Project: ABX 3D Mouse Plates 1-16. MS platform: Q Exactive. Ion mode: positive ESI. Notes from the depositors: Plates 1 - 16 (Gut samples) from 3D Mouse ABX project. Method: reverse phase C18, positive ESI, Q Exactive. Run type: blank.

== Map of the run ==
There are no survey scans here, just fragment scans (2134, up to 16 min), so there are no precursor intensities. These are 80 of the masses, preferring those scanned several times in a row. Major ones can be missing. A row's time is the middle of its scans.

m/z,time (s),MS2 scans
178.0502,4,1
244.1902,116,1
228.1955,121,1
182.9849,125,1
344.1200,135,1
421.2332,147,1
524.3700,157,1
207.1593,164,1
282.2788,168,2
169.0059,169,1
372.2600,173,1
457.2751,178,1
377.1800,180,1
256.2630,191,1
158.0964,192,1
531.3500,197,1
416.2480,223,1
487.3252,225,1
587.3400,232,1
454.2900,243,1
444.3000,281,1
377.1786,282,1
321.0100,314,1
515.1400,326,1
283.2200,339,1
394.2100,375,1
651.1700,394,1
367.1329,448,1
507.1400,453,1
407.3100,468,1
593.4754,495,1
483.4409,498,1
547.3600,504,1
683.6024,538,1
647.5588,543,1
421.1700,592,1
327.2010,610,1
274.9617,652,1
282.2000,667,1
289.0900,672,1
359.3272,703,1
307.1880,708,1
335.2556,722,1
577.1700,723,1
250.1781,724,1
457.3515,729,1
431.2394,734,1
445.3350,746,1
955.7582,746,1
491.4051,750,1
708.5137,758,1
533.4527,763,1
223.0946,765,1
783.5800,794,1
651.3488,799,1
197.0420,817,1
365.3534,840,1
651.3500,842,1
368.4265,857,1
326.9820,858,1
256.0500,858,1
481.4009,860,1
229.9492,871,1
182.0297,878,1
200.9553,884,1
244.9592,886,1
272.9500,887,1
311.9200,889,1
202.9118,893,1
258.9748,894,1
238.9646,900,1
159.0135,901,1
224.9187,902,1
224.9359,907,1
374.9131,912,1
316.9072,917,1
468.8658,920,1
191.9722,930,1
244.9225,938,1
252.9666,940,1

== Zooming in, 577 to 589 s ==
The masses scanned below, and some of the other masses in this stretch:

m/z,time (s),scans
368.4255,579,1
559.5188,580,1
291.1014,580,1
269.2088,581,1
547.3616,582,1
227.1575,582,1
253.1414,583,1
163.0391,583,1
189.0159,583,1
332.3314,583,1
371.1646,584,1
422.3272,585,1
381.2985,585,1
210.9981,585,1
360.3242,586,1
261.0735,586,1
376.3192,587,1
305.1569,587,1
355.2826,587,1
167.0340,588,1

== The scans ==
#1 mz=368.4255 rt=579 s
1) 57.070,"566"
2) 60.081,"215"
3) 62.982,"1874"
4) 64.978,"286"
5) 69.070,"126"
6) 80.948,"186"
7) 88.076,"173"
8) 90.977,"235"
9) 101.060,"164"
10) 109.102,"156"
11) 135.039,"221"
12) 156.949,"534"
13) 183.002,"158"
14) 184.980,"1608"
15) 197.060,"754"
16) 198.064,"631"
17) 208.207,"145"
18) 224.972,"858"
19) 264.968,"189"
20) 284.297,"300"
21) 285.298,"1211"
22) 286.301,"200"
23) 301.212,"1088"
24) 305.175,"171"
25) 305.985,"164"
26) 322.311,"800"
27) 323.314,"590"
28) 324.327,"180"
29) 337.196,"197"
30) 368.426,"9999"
Ion formula probably C25H54N+.

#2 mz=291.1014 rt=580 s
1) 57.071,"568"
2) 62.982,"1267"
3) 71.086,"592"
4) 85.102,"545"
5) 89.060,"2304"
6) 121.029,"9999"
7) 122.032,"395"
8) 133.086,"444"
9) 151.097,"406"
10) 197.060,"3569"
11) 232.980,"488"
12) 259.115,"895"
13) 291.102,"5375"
C19H15O3+; most likely C19H14O3 as [M+H]+. No structure assigned. Class: Benzene and substituted derivatives.
Chance of each structure for C19H14O3 [M+H]+:
  (4-hydroxyphenyl)-(4-phenoxyphenyl)methanone, O=C(c1ccc(O)cc1)c1ccc(Oc2ccccc2)cc1, p=0.13
  (4-hydroxyphenyl)-[4-(4-hydroxyphenyl)phenyl]methanone, O=C(c1ccc(O)cc1)c1ccc(-c2ccc(O)cc2)cc1, p=0.10
  (2-hydroxyphenyl)-(4-phenoxyphenyl)methanone, O=C(c1ccc(Oc2ccccc2)cc1)c1ccccc1O, p=0.05
  (4-hydroxyphenyl)-(4-hydroxy-3-phenylphenyl)methanone, O=C(c1ccc(O)cc1)c1ccc(O)c(-c2ccccc2)c1, p=0.03
  something else, p=0.69

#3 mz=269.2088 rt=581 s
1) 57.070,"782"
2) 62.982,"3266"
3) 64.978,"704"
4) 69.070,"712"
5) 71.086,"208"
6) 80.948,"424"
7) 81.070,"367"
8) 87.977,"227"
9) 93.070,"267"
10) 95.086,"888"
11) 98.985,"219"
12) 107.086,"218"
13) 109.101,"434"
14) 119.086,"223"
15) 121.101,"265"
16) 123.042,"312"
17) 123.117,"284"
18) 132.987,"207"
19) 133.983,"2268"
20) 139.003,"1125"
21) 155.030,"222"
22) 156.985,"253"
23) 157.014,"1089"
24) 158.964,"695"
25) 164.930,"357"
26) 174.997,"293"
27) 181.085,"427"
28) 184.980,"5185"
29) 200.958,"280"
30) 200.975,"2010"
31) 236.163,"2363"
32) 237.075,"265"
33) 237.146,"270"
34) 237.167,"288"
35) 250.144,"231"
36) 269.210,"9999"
Low-mass fragments fit 69.070 C5H9+, 57.070 C4H9+.

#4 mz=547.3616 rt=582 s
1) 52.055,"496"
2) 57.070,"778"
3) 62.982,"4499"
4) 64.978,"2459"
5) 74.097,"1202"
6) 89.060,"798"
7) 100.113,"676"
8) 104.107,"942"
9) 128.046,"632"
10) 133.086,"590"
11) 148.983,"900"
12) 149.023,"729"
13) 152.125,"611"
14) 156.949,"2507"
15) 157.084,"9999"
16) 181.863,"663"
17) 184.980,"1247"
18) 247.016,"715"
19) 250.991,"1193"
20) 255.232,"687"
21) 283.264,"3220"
Low-mass fragments fit 104.107 C5H14NO+, 100.113 C6H14N+, 89.060 C4H9O2+, 74.097 C4H12N+, 57.070 C4H9+.

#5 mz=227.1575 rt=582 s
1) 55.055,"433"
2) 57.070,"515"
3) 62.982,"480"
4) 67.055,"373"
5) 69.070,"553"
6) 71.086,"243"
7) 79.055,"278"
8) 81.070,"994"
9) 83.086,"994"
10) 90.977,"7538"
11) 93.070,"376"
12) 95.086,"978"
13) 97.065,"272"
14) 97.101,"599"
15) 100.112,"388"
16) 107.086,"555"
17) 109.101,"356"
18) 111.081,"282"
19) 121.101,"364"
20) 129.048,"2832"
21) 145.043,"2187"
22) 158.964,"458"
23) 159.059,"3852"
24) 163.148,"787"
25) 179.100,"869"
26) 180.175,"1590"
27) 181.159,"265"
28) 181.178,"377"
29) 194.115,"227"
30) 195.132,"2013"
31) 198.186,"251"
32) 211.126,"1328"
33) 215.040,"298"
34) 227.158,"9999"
Mass differences fit CH4O to 195.132. Low-mass fragments fit 163.148 C12H19+, 97.101 C7H13+, 95.086 C7H11+, 83.086 C6H11+, 81.070 C6H9+.

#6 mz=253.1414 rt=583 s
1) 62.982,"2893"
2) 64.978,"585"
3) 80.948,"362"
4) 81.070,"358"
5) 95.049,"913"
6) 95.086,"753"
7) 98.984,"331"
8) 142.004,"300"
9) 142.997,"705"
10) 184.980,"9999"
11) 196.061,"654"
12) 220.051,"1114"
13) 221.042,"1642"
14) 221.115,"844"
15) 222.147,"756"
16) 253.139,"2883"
Ion formula probably C12H22NaO4+. The call may need more than this one scan.

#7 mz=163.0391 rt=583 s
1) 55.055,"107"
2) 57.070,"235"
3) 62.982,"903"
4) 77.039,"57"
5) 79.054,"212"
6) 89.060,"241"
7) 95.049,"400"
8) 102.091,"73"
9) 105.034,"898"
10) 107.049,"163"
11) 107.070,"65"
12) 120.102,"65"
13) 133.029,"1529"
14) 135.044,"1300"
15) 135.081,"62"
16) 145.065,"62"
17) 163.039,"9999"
Ion formula C9H7O3+; adduct and structure open.

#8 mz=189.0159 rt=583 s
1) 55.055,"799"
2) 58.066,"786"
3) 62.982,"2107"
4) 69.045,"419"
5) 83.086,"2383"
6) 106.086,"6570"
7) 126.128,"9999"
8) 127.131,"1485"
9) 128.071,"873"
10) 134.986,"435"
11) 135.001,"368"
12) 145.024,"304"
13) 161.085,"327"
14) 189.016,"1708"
Ion formula probably C8H6NaO4+. Possibly formed in the source.

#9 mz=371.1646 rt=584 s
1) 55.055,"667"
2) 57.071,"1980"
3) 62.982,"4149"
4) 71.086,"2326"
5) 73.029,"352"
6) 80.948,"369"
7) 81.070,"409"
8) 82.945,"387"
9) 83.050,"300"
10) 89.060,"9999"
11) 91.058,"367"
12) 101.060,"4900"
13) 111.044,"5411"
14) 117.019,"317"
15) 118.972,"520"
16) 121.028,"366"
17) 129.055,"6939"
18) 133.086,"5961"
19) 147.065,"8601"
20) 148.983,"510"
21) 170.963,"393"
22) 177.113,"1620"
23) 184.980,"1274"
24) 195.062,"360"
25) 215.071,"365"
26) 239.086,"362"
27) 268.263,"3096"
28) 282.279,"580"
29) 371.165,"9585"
Low-mass fragments fit 89.060 C4H9O2+, 71.086 C5H11+, 57.071 C4H9+, 55.055 C4H7+. Commonly read as 89.060 (polyethylene glycol unit), though other structures fit.

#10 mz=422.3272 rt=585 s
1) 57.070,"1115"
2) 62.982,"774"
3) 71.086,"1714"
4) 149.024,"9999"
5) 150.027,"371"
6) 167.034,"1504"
C25H44NO4+; most likely C25H40O4 as [M+NH4]+. No structure assigned. Class: Benzene and substituted derivatives.

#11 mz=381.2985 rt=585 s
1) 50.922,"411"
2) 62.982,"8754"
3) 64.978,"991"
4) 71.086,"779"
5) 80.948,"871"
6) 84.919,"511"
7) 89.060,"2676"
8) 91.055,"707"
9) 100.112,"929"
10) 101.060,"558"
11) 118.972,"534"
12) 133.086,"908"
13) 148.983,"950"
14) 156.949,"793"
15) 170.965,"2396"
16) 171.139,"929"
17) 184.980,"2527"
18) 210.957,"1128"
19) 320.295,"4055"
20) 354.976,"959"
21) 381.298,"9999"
Low-mass fragments fit 171.139 C10H19O2+, 100.112 C6H14N+, 91.055 C7H7+, 89.060 C4H9O2+, 71.086 C5H11+. Commonly read as 89.060 (polyethylene glycol unit), though other structures fit.

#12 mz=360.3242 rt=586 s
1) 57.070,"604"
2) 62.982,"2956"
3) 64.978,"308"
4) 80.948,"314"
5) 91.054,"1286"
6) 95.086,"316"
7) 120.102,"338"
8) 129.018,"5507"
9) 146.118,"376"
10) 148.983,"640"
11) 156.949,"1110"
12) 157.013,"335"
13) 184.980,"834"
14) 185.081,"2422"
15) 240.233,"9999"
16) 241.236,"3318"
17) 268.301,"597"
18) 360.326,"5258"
Low-mass fragments fit 91.054 C7H7+, 57.070 C4H9+.

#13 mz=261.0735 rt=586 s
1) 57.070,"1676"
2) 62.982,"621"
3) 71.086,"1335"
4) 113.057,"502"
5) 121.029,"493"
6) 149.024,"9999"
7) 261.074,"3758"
C12H14NaO5+; most likely C12H14O5 as [M+Na]+. No structure assigned. Class: Benzene and substituted derivatives.

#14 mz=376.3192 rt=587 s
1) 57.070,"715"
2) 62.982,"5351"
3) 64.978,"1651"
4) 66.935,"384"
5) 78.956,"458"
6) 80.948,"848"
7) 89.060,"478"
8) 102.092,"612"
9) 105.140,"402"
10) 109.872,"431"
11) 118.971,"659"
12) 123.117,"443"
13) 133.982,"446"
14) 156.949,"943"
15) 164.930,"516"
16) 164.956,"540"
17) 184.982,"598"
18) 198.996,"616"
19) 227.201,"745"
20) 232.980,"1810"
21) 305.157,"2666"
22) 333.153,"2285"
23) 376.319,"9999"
Low-mass fragments fit 123.117 C9H15+, 102.092 C5H12NO+, 89.060 C4H9O2+, 57.070 C4H9+.

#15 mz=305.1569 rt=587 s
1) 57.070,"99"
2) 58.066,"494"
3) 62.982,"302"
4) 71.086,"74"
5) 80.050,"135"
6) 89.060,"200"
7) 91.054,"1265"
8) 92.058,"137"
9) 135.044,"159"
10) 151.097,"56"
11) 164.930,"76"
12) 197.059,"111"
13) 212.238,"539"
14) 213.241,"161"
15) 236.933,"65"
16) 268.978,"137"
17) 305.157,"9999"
Low-mass fragments fit 91.054 C7H7+, 89.060 C4H9O2+, 80.050 C5H6N+, 58.066 C3H8N+, 57.070 C4H9+. Commonly read as 91.054 (benzyl or tropylium), 89.060 (polyethylene glycol unit), though other structures fit.

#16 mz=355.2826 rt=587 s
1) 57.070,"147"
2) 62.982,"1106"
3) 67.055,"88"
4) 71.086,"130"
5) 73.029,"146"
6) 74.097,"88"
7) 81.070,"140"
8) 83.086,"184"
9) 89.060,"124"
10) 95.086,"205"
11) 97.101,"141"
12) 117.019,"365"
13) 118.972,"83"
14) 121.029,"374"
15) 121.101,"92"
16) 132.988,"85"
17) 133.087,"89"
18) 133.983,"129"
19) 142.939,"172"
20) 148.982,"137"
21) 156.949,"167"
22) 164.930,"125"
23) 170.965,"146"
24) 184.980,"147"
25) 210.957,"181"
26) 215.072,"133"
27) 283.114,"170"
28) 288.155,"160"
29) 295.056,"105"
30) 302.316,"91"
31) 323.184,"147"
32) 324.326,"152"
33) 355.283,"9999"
Low-mass fragments fit 97.101 C7H13+, 95.086 C7H11+, 83.086 C6H11+, 73.029 C3H5O2+, 57.070 C4H9+.

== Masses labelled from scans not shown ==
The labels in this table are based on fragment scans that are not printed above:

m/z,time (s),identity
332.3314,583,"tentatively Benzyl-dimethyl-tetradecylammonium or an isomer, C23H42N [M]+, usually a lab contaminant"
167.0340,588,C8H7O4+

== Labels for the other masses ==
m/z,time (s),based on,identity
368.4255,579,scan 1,tentatively C25H54N+
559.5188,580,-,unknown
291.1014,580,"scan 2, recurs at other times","probably C19H14O3 [M+H]+ (perhaps background, or a peak's tail)"
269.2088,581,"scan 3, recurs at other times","unknown (perhaps background, or a peak's tail)"
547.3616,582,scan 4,unknown
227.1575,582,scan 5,unknown
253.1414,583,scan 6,tentatively C12H22NaO4+
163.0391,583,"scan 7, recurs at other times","C9H7O3+ (perhaps background, or a peak's tail)"
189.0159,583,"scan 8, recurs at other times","tentatively C8H6NaO4+ (perhaps background, or a peak's tail)"
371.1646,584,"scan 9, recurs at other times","unknown (perhaps background, or a peak's tail)"
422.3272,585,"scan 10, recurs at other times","probably C25H40O4 [M+NH4]+ (perhaps background, or a peak's tail)"
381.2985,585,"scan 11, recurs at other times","unknown (perhaps background, or a peak's tail)"
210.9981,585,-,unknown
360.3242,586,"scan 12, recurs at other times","unknown (perhaps background, or a peak's tail)"
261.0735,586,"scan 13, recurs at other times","probably C12H14O5 [M+Na]+ (perhaps background, or a peak's tail)"
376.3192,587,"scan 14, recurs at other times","unknown (perhaps background, or a peak's tail)"
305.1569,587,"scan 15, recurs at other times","unknown (perhaps background, or a peak's tail)"
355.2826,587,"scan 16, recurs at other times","unknown (perhaps background, or a peak's tail)"